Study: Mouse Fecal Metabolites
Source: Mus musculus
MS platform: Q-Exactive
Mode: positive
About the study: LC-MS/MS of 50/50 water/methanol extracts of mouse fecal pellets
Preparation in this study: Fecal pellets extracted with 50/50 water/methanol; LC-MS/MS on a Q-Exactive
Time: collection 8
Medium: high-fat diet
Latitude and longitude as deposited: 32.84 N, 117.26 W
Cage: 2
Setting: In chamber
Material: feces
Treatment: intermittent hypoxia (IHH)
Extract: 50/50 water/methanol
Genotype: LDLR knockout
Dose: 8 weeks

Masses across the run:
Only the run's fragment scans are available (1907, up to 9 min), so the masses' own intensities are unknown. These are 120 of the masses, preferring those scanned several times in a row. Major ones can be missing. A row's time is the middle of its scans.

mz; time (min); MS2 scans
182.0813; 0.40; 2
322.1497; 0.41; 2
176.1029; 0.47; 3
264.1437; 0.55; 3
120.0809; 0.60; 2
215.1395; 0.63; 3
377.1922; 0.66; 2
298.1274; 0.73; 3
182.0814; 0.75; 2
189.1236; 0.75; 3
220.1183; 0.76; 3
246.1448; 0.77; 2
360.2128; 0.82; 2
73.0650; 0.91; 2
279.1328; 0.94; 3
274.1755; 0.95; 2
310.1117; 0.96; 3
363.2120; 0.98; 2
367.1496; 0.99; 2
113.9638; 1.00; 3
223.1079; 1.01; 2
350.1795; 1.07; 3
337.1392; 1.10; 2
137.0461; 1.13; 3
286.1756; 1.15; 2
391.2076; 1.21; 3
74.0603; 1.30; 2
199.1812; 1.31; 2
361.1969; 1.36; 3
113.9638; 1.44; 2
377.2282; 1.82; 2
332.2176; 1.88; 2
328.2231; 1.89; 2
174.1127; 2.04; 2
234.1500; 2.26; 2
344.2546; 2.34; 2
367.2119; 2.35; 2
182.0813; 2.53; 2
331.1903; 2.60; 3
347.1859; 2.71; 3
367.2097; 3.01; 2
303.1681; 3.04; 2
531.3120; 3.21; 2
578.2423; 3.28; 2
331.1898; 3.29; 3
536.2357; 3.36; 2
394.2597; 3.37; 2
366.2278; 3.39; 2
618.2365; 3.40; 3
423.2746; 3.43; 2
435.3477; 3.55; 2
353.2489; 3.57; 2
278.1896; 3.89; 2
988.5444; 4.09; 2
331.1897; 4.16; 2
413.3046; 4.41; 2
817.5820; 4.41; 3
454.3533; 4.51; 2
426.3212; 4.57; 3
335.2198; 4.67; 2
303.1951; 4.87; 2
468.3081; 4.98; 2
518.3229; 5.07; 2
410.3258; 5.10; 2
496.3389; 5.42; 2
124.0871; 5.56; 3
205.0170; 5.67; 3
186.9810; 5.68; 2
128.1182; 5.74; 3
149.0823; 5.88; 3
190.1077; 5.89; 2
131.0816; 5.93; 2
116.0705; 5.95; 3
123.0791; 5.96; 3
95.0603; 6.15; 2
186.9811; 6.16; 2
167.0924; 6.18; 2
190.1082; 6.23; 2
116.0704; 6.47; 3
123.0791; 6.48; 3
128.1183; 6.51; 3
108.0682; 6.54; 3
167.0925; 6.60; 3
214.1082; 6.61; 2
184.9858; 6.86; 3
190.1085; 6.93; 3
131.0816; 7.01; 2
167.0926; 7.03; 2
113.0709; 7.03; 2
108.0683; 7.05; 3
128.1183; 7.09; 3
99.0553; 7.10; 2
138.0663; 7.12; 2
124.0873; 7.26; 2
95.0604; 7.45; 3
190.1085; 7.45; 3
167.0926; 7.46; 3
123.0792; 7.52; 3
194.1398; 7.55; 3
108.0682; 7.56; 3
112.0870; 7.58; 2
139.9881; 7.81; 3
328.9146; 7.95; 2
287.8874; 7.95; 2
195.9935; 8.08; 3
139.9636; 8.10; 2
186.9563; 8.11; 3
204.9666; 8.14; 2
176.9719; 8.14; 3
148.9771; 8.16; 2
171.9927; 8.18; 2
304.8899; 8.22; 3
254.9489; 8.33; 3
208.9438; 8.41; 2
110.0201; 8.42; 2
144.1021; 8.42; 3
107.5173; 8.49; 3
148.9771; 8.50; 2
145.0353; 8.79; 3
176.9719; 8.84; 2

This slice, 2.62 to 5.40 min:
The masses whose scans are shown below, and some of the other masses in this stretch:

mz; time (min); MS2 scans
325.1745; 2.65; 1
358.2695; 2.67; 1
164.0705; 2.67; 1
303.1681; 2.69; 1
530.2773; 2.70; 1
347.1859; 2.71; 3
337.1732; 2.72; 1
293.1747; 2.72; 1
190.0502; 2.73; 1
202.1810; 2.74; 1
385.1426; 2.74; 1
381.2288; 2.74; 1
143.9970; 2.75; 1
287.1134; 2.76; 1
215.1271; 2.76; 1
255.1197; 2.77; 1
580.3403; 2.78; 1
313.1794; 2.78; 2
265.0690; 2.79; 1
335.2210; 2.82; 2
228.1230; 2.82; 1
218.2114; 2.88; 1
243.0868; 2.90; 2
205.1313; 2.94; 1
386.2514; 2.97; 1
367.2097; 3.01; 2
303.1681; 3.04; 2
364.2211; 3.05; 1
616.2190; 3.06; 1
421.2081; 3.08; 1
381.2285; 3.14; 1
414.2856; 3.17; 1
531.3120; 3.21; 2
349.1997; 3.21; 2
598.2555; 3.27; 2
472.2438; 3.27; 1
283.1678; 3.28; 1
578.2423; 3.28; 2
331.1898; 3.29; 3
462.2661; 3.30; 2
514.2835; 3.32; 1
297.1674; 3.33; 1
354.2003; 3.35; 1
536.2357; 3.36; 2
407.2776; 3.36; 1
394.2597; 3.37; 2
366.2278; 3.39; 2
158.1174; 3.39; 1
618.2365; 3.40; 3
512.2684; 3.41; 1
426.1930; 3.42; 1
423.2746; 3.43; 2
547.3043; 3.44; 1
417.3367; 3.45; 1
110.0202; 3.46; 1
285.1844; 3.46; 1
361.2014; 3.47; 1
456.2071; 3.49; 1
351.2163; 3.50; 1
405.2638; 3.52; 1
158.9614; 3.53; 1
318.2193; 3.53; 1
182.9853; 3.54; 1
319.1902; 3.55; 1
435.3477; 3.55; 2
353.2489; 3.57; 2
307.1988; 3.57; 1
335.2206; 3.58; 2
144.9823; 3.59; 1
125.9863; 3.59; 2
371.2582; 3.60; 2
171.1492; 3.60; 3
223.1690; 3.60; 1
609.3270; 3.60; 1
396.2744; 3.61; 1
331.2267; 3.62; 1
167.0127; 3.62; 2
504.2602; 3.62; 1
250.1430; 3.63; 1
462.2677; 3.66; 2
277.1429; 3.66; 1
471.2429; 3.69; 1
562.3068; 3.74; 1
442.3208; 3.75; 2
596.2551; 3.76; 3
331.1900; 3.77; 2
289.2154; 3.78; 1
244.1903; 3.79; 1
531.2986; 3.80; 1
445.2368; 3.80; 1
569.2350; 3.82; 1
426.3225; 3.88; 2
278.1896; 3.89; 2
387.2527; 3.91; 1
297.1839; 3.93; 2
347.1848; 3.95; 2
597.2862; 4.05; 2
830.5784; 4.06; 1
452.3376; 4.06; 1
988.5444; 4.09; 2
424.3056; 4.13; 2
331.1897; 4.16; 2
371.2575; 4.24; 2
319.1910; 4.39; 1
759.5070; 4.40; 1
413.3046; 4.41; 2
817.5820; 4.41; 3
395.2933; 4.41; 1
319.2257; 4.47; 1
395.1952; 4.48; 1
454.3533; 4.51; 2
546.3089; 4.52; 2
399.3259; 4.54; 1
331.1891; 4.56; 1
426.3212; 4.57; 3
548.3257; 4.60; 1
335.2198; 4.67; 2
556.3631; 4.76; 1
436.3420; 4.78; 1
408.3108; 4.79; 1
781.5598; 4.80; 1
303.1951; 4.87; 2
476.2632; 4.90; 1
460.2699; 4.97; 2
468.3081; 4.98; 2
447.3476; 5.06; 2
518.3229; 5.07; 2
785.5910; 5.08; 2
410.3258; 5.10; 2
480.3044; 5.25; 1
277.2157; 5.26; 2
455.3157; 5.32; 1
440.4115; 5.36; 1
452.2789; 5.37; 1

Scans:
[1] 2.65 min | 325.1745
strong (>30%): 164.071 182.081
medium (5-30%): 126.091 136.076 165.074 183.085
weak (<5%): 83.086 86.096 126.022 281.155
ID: Ion formula probably C16H25N2O5+. The call may need more than this one scan. (p = 0.61).
Peak assignments: 182.081: C9H12NO3+; 164.071: C9H10NO2+; 136.076: C8H10NO+; 126.091: C7H12NO+

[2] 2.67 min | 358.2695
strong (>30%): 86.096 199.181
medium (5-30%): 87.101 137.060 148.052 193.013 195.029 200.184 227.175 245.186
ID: Ion C18H36N3O4+, likely [M+H]+ of C18H35N3O4; structure open. (p = 0.95).
Structure candidates for C18H35N3O4 [M+H]+, most likely first: Leu-leu-leu, CC(C)CC(N)C(=O)NC(CC(C)C)C(=O)NC(CC(C)C)C(=O)O (15%); Ile-Ile-Ile, CCC(C)C(N)C(=O)NC(C(=O)NC(C(=O)O)C(C)CC)C(C)CC (4%); something else (81%)
Peak assignments: 245.186: C12H25N2O3+; 227.175: C12H23N2O2+; 199.181: C11H23N2O+; 137.060: C8H9O2+; 86.096: C5H12N+

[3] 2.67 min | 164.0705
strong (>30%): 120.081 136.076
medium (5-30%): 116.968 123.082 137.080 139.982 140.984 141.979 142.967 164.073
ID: [M+H-H2O]+ of C9H11NO3; a weak lead is Tyrosine, NC(Cc1ccc(O)cc1)C(=O)O or something close to it. (p = 0.57).
Structure candidates for C9H11NO3 [M+H-H2O]+, most likely first: Tyrosine, NC(Cc1ccc(O)cc1)C(=O)O (7%); 3-Hydroxyphenylalanine, NC(Cc1cccc(O)c1)C(=O)O (3%); something else (90%)
Peak assignments: 136.076: C8H10NO+; 120.081: C8H10N+

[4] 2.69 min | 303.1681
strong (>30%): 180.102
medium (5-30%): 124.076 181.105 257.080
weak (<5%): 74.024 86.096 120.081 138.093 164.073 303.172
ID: Ion C17H23N2O3+, likely [M+H]+ of C17H22N2O3; structure open. (p = 0.72).
Peak assignments: 303.172: precursor; 180.102: C10H14NO2+; 124.076: C7H10NO+

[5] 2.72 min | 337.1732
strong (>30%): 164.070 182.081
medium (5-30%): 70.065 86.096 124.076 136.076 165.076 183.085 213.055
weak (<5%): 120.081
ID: Ion formula probably C17H25N2O5+. This scan alone may not settle the call. (p = 0.66).
Peak assignments: 182.081: C9H12NO3+; 164.070: C9H10NO2+; 136.076: C8H10NO+; 124.076: C7H10NO+; 120.081: C8H10N+; 86.096: C5H12N+; 70.065: C4H8N+

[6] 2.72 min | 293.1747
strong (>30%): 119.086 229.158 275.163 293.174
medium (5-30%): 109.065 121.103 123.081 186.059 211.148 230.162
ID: Neutral losses: H2O to 275.163, CH2O2 + H2O to 229.158. Fragments with one fitting formula: 119.086 C9H11+. No formula scored well. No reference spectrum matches.

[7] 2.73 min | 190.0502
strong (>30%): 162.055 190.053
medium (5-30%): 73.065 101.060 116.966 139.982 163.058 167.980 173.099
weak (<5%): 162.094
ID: Neutral losses: CO to 162.055. Candidate ion formulas, none certain: C10H8NO3+, score 0.23. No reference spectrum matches.

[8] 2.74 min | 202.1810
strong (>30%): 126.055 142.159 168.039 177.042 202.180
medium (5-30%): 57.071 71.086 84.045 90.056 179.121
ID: Ion C11H24NO2+, likely [M+H]+ of C11H23NO2; structure open.

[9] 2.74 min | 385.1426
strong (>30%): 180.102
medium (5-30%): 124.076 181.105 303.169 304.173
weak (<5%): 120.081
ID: Candidate ion formulas, none certain: C17H25N2O6S+, score 0.28. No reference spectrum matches.

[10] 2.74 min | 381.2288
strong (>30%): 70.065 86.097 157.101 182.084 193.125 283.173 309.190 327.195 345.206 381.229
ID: Fragments with one fitting formula: 157.101 C12H13+, 86.097 C5H12N+, 70.065 C4H8N+. Often a marker: 86.097 (leucine or isoleucine immonium), 70.065 (proline immonium); isomers are possible. No formula scored well. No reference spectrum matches.

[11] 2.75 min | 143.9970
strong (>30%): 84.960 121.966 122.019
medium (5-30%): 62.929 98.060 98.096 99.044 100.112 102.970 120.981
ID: Likely inorganic or metal-containing ion. This scan alone may not settle the call. (p = 0.77)

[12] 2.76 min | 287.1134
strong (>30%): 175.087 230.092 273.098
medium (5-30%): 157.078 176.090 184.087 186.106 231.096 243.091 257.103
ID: Ion formula probably C14H15N4O3+. (p = 0.88).
Peak assignments: 273.098: C13H13N4O3+; 257.103: C13H13N4O2+; 230.092: C12H12N3O2+; 184.087: C11H10N3+; 175.087: C10H11N2O+

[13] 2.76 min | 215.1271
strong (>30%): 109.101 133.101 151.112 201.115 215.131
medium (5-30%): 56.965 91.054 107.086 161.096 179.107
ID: Ion C11H19O4+, likely [M+H]+ of C11H18O4; structure open. This scan alone may not settle the call. (p = 0.88).
Peak assignments: 179.107: C11H15O2+; 161.096: C11H13O+; 151.112: C10H15O+; 133.101: C10H13+; 109.101: C8H13+; 107.086: C8H11+; 91.054: C7H7+

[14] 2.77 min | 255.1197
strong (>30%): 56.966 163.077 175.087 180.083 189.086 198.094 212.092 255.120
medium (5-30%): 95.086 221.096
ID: Ion formula probably C11H20NaO5+. Another ion of the same compound would help confirm this. Some main peaks are unassigned, so the spectrum may be mixed.

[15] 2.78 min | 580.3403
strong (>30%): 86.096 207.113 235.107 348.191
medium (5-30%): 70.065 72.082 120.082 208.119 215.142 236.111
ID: Fragments with one fitting formula: 86.096 C5H12N+, 72.082 C4H10N+, 70.065 C4H8N+. Often a marker: 86.096 (leucine or isoleucine immonium); isomers are possible. Candidate ion formulas, none certain: C30H50N3O6S+, score 0.20. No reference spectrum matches.

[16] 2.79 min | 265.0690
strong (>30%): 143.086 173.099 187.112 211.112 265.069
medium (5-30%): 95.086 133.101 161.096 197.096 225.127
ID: Ion formula probably C12H10N4NaO2+. Another ion of the same compound would help confirm this. Some main peaks are unassigned, so the spectrum may be mixed.

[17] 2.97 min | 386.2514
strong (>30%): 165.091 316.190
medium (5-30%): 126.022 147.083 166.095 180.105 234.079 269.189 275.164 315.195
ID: Ion formula probably C20H36NO6+. (p = 0.68).
Peak assignments: 316.190: C19H26NO3+; 315.195: C20H27O3+; 275.164: C17H23O3+; 269.189: C19H25O+; 165.091: C10H13O2+

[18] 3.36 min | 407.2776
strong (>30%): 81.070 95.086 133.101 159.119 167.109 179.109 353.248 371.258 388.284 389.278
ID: Neutral losses: 2 H2O to 371.258, 3 H2O to 353.248. Fragments with one fitting formula: 133.101 C10H13+, 95.086 C7H11+, 81.070 C6H9+. No formula scored well. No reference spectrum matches.

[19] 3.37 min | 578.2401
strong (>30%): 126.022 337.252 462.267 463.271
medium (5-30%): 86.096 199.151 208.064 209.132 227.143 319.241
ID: [M+H-H2O]+ of C26H45NO10S2; a weak lead is 3-Sulfocholyltaurine, CC(CCC(=O)NCCS(=O)(=O)O)C1CCC2C3C(O)CC4CC(OS(=O)(=O)O)CCC4(C)C3CC(O)C12C or something close to it. (p = 0.52). Likely class: Steroids and steroid derivatives.
Structure candidates, most likely first: 3-Sulfocholyltaurine, CC(CCC(=O)NCCS(=O)(=O)O)C1CCC2C3C(O)CC4CC(OS(=O)(=O)O)CCC4(C)C3CC(O)C12C as [M+H-H2O]+ (20%); CC(CCC(=O)NCCS(=O)(=O)O)C1CCC2C3C(OS(=O)(=O)O)CC4CC(O)CCC4(C)C3CC(O)C12C as [M+H-H2O]+ (7%); CC(CCC(=O)NCCS(=O)(=O)O)C1CCC2C3C(O)C=C4CC(OS(=O)(=O)O)CCC4(C)C3CCC12C as [M+H]+ (6%); something else (67%)
Peak assignments: 337.252: C24H33O+; 319.241: C24H31+; 227.143: C16H19O+; 209.132: C16H17+; 208.064: C7H14NO4S+; 199.151: C12H23S+; 126.022: C2H8NO3S+; 86.096: C5H12N+

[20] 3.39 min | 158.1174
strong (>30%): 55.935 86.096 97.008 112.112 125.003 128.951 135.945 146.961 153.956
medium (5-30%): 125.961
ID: Ion C8H16NO2+, likely [M+H]+ of C8H15NO2; structure open. Some main peaks are unassigned, so the spectrum may be mixed.

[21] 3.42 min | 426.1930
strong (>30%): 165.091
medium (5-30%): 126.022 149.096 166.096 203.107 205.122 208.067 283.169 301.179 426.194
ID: Ion C21H32NO6S+, likely [M+H]+ of C21H31NO6S; structure open. (p = 0.83).
Peak assignments: 426.194: precursor; 301.179: C19H25O3+; 283.169: C19H23O2+; 205.122: C13H17O2+; 203.107: C13H15O2+; 165.091: C10H13O2+; 149.096: C10H13O+; 126.022: C2H8NO3S+

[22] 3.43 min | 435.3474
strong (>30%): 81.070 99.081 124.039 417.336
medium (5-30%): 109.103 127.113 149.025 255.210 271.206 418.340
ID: Ion formula probably C27H47O4+. This scan alone may not settle the call. Some main peaks are unassigned, so the spectrum may be mixed.

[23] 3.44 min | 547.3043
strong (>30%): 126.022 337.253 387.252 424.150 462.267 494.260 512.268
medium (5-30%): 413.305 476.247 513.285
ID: Ion formula probably C26H47N2O8S+. Another ion of the same compound would help confirm this. (p = 0.84).
Peak assignments: 512.268: C26H42NO7S+; 494.260: C26H40NO6S+; 476.247: C26H38NO5S+; 387.252: C24H35O4+; 126.022: C2H8NO3S+

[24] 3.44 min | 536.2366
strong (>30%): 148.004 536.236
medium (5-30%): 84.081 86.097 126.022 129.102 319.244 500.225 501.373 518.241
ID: Fragments with one fitting formula: 86.097 C5H12N+, 84.081 C5H10N+. Often a marker: 86.097 (leucine or isoleucine immonium), 84.081 (lysine or pipecolate immonium); isomers are possible. No formula scored well. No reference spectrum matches.

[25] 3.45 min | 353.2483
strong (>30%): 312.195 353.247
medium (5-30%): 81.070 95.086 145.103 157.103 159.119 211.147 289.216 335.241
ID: Ion formula probably C24H33O2+. May be an in-source fragment.

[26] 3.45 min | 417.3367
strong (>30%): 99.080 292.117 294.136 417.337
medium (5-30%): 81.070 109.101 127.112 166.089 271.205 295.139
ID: Composition C27H45O3+; not identified further. This scan alone may not settle the call.

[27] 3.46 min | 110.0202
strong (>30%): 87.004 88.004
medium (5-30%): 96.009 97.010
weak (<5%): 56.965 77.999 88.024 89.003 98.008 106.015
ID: Likely inorganic or metal-containing ion. This scan alone may not settle the call. (p = 0.89)

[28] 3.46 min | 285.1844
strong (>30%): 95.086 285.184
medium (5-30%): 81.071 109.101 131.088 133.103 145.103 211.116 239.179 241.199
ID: Neutral losses: CH2O2 to 239.179. Fragments with one fitting formula: 109.101 C8H13+, 95.086 C7H11+, 81.071 C6H9+. No formula scored well. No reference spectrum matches.

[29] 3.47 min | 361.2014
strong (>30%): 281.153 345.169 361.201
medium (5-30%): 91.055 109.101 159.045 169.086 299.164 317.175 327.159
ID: Composition C21H29O5+; not identified further.

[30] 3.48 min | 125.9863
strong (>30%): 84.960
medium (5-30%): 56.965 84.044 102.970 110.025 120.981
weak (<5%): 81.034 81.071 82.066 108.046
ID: Reads as calcium adduct ion (CaC3H4NO2+). (p = 0.65)

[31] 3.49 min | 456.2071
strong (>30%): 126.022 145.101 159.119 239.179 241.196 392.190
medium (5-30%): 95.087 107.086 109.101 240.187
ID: Neutral losses: CH2O2 + H2O to 392.190. Fragments with one fitting formula: 145.101 C11H13+, 109.101 C8H13+, 107.086 C8H11+. No formula scored well. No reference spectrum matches. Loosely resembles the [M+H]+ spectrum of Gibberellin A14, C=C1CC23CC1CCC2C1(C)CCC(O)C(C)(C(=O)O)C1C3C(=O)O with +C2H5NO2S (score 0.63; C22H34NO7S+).

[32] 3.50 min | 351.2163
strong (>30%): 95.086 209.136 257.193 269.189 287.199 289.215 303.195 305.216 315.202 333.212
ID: Neutral losses: CH2O2 + H2O to 287.199. Fragments with one fitting formula: 95.086 C7H11+. No formula scored well. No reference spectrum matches.

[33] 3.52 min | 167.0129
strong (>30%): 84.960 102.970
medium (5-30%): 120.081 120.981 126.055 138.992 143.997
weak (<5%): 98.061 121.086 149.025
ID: Reads as calcium adduct ion (CaC5H7N2O2+). This scan alone may not settle the call. (p = 0.84)

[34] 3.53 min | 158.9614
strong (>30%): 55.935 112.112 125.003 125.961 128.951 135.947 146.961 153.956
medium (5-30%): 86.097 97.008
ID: Likely salt cluster ion. (p = 0.80)

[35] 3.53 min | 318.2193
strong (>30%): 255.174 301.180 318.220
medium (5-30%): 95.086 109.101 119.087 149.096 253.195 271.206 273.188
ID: Candidate ion formulas, none certain: C16H33NO3P+, score 0.67. Top candidate: [M+H]+ of C16H32NO3P. If C16H33NO3P+: peaks explained: 109.101 C8H13+, 95.086 C7H11+. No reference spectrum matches.

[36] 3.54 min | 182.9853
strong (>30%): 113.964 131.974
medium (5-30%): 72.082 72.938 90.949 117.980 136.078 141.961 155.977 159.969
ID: Likely inorganic or metal-containing ion. (p = 0.80)

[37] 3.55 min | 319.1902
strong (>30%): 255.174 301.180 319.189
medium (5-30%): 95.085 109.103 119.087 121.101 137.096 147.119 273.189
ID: Composition C19H27O4+; not identified further.

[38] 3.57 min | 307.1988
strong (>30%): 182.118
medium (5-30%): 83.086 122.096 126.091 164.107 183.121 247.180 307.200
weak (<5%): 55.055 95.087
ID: Ion formula probably C17H27N2O3+. (p = 0.51).
Peak assignments: 307.200: precursor; 247.180: C15H23N2O+; 182.118: C10H16NO2+; 164.107: C10H14NO+; 126.091: C7H12NO+; 122.096: C8H12N+; 83.086: C6H11+

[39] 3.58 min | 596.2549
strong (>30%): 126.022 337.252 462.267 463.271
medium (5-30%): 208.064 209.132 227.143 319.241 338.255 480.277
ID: [M+H]+ of C26H45NO10S2; a weak lead is 3-Sulfocholyltaurine, CC(CCC(=O)NCCS(=O)(=O)O)C1CCC2C3C(O)CC4CC(OS(=O)(=O)O)CCC4(C)C3CC(O)C12C or something close to it. (p = 0.52). Likely class: Steroids and steroid derivatives.
Structure candidates for C26H45NO10S2 [M+H]+, most likely first: 3-Sulfocholyltaurine, CC(CCC(=O)NCCS(=O)(=O)O)C1CCC2C3C(O)CC4CC(OS(=O)(=O)O)CCC4(C)C3CC(O)C12C (40%); CC(CCC(=O)NCCS(=O)(=O)O)C1CCC2C3C(OS(=O)(=O)O)CC4CC(O)CCC4(C)C3CC(O)C12C (13%); CC(CCC(=O)NCCS(=O)(=O)O)C1CCC2C3C(OS(=O)(=O)O)C(O)C4CC(O)CCC4(C)C3CCC12C (6%); something else (41%)
Peak assignments: 462.267: C22H40NO9+; 337.252: C24H33O+; 319.241: C24H31+; 227.143: C16H19O+; 209.132: C16H17+; 208.064: C7H14NO4S+; 126.022: C2H8NO3S+

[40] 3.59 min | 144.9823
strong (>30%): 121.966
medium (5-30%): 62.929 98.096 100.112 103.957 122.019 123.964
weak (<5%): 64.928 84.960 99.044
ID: Likely inorganic or metal-containing ion. (p = 0.80)

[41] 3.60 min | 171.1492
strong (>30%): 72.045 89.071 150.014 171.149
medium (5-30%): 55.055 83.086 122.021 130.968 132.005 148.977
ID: Tentatively 3-Cyclohexyl-1,1-dimethylurea, CN(C)C(=O)NC1CCCCC1 (C9H18N2O, [M+H]+). (p = 0.63). Likely class: Organic carbonic acids and derivatives.
Structure candidates for C9H18N2O [M+H]+, most likely first: 3-Cyclohexyl-1,1-dimethylurea, CN(C)C(=O)NC1CCCCC1 (63%); something else (37%)
Peak assignments: 171.149: precursor; 89.071: C3H9N2O+; 83.086: C6H11+; 72.045: C3H6NO+; 55.055: C4H7+

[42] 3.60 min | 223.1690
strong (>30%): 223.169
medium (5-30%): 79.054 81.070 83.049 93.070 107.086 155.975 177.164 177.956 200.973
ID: Ion C14H23O2+, likely [M+H]+ of C14H22O2; structure open. (p = 0.72).
Peak assignments: 223.169: precursor; 177.164: C13H21+; 107.086: C8H11+; 93.070: C7H9+; 83.049: C5H7O+; 81.070: C6H9+; 79.054: C6H7+

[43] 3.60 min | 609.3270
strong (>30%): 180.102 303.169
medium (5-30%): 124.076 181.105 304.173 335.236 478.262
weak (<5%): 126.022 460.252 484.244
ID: Ion C33H45N4O7+, likely [M+H]+ of C33H44N4O7; structure open. (p = 0.86). Likely class: Tetrapyrroles and derivatives.
Peak assignments: 335.236: C24H31O+; 303.169: C17H23N2O3+; 180.102: C10H14NO2+; 124.076: C7H10NO+

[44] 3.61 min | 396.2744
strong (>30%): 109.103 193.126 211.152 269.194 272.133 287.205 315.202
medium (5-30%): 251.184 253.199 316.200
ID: Composition C22H38NO5+; not identified further. This scan alone may not settle the call. Some main peaks are unassigned, so the spectrum may be mixed.

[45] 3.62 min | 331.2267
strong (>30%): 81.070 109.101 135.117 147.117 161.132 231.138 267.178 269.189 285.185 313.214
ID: Neutral losses: C2H6O to 285.185. Fragments with one fitting formula: 161.132 C12H17+, 147.117 C11H15+, 135.117 C10H15+, 109.101 C8H13+, 81.070 C6H9+. No formula scored well. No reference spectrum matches.

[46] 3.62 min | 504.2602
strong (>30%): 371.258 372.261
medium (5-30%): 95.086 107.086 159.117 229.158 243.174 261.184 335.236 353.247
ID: Composition C24H42NO8S+; not identified further.

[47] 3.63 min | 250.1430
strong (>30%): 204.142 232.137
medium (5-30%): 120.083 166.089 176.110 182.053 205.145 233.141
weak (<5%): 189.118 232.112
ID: Composition C14H20NO3+; not identified further. This scan alone may not settle the call. Some main peaks are unassigned, so the spectrum may be mixed.

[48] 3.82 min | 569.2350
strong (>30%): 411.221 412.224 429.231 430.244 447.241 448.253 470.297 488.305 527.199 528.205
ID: No formula scored well. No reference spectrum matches.

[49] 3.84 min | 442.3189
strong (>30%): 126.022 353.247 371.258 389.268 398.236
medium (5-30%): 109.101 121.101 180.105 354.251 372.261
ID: Ion C24H44NO6+, likely [M+NH4]+ of C24H40O6; structure open. (p = 0.77). Likely class: Steroids and steroid derivatives.
Peak assignments: 389.268: C24H37O4+; 371.258: C24H35O3+; 353.247: C24H33O2+; 121.101: C9H13+; 109.101: C8H13+

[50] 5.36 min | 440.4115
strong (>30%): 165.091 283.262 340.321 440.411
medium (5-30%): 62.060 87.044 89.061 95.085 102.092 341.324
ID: Ion C27H54NO3+, likely [M+H]+ of C27H53NO3; structure open. This scan alone may not settle the call. (p = 0.90).
Structure candidates for C27H53NO3 [M+H]+, most likely first: CCCCCCCCCCCCCCCC(=O)OCCN1C(C)(C)CC(O)CC1(C)C (in silico) (18%); something else (82%)
Peak assignments: 440.411: precursor; 340.321: C21H42NO2+; 283.262: C18H35O2+; 165.091: C10H13O2+; 95.085: C7H11+; 87.044: C4H7O2+; 62.060: C2H8NO+

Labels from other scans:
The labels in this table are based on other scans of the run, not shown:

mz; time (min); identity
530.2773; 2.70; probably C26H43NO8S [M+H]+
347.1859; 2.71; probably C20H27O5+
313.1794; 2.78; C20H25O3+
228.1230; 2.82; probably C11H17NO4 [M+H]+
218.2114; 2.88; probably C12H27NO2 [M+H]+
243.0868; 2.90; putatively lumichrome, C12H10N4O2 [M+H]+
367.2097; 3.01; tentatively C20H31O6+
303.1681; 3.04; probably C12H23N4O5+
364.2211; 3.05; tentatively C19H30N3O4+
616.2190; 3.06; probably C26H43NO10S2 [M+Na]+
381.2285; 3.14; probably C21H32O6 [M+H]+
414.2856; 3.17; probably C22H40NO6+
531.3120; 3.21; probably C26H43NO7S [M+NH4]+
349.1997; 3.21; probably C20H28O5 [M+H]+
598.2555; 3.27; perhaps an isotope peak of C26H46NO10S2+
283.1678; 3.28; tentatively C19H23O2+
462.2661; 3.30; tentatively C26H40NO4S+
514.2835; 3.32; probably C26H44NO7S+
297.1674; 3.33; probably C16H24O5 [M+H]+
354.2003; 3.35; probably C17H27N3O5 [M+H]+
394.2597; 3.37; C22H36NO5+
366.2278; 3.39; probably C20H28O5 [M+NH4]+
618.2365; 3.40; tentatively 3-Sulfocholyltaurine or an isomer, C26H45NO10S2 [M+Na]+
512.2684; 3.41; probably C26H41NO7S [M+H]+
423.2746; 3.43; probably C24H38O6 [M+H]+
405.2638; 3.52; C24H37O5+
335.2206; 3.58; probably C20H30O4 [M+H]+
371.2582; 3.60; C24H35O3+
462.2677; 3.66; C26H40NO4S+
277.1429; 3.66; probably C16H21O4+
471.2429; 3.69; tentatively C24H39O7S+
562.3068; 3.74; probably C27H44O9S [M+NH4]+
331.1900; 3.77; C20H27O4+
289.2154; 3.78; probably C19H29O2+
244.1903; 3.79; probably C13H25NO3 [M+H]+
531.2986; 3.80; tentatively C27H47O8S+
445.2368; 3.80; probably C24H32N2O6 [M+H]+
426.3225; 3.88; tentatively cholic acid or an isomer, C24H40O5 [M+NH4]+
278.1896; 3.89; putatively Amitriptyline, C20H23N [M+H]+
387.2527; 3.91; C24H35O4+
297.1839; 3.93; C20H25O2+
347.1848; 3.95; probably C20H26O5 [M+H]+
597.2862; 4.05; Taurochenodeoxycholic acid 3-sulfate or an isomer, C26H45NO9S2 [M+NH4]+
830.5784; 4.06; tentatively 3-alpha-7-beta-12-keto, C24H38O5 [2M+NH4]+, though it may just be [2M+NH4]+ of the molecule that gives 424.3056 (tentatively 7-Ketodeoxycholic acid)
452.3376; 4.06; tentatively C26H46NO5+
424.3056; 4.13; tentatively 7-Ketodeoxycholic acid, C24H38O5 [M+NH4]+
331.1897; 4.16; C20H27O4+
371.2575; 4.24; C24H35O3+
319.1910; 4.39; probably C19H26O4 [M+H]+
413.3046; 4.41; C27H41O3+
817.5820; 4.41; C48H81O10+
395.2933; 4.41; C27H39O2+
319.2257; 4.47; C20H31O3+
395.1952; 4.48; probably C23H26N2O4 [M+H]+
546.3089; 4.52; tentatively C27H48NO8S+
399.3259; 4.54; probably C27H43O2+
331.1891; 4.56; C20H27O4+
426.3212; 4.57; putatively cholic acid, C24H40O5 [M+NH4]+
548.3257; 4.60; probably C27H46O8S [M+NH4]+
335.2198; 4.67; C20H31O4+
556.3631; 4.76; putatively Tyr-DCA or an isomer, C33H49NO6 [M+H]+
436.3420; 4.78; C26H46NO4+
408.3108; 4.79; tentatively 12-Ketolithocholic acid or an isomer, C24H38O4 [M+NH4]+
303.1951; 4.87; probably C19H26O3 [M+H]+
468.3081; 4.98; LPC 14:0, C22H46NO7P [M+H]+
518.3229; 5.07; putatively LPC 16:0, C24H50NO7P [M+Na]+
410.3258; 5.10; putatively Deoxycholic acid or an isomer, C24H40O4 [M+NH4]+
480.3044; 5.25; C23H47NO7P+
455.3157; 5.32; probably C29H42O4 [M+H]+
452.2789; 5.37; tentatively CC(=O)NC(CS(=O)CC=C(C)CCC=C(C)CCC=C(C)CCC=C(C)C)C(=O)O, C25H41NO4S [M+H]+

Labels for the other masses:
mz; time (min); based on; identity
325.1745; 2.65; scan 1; tentatively C16H25N2O5+
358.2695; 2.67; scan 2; probably C18H35N3O4 [M+H]+
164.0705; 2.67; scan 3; tentatively Tyrosine or an isomer, C9H11NO3 [M+H-H2O]+
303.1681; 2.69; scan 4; probably C17H22N2O3 [M+H]+
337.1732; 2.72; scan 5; tentatively C17H25N2O5+
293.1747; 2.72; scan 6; unknown
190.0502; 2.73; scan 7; unknown
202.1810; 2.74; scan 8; probably C11H23NO2 [M+H]+
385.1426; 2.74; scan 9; unknown
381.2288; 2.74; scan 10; unknown
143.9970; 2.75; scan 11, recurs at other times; probably an inorganic or metal-containing ion (perhaps background, or a peak's tail)
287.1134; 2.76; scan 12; tentatively C14H15N4O3+
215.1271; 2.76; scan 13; probably C11H18O4 [M+H]+
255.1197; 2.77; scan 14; tentatively C11H20NaO5+ (the spectrum may be mixed)
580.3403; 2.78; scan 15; unknown
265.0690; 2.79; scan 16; tentatively C12H10N4NaO2+ (the spectrum may be mixed)
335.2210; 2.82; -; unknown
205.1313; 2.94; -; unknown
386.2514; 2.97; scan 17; tentatively C20H36NO6+
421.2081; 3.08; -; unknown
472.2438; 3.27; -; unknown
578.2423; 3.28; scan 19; tentatively 3-Sulfocholyltaurine or an isomer, C26H45NO10S2 [M+H-H2O]+
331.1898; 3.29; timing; probably [M+H-H2O]+ of the molecule that gives 349.1997 (C20H28O5)
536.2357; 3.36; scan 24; unknown
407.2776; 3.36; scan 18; unknown
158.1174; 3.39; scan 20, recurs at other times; probably C8H15NO2 [M+H]+ (the spectrum may be mixed) (perhaps background, or a peak's tail)
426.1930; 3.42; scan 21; probably C21H31NO6S [M+H]+
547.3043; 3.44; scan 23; tentatively C26H47N2O8S+
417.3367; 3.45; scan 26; probably C27H45O3+
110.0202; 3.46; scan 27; probably an inorganic or metal-containing ion
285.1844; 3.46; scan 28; unknown
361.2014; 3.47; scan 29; probably C21H29O5+
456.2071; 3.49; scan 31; unknown
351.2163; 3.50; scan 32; unknown
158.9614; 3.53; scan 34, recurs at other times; probably a salt cluster ion (perhaps background, or a peak's tail)
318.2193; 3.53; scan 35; unknown
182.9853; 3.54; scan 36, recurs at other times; probably an inorganic or metal-containing ion (perhaps background, or a peak's tail)
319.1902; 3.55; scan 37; probably C19H27O4+
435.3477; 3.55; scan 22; tentatively C27H47O4+ (the spectrum may be mixed)
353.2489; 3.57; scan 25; tentatively C24H33O2+
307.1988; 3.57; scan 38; tentatively C17H27N2O3+
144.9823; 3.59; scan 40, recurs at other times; probably an inorganic or metal-containing ion (perhaps background, or a peak's tail)
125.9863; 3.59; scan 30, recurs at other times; probably a calcium adduct ion (perhaps background, or a peak's tail)
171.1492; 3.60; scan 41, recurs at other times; tentatively 3-Cyclohexyl-1,1-dimethylurea, C9H18N2O [M+H]+ (perhaps background, or a peak's tail)
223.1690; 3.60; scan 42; probably C14H22O2 [M+H]+
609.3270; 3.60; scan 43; probably C33H44N4O7 [M+H]+
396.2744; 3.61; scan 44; probably C22H38NO5+ (the spectrum may be mixed)
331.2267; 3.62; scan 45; unknown
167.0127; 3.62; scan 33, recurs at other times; probably a calcium adduct ion (perhaps background, or a peak's tail)
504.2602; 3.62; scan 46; probably C24H42NO8S+
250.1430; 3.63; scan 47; probably C14H20NO3+ (the spectrum may be mixed)
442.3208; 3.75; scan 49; probably C24H40O6 [M+NH4]+
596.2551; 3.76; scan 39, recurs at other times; tentatively 3-Sulfocholyltaurine or an isomer, C26H45NO10S2 [M+H]+ (perhaps background, or a peak's tail)
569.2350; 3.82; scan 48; unknown
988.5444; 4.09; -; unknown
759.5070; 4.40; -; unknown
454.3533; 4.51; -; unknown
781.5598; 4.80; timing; probably [2M+H]+ of the molecule that gives 408.3108 (tentatively 12-Ketolithocholic acid or an isomer)
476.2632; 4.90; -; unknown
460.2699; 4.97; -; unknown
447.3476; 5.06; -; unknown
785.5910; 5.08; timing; probably [2M+H]+ of the molecule that gives 410.3258 (putatively Deoxycholic acid or an isomer)
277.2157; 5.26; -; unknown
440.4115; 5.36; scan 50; probably C27H53NO3 [M+H]+

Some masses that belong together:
- At 3.21 min, 2 masses probably come from one molecule, C20H28O5: 349.1997 [M+H]+ and 331.1898 [M+H-H2O]+.
- At 4.79 min, 2 masses probably come from one molecule, tentatively 12-Ketolithocholic acid or an isomer (C24H38O4): 408.3108 [M+NH4]+ and 781.5598 [2M+H]+.
- At 5.10 min, 2 masses probably come from one molecule, putatively Deoxycholic acid or an isomer (C24H40O4): 410.3258 [M+NH4]+ and 785.5910 [2M+H]+.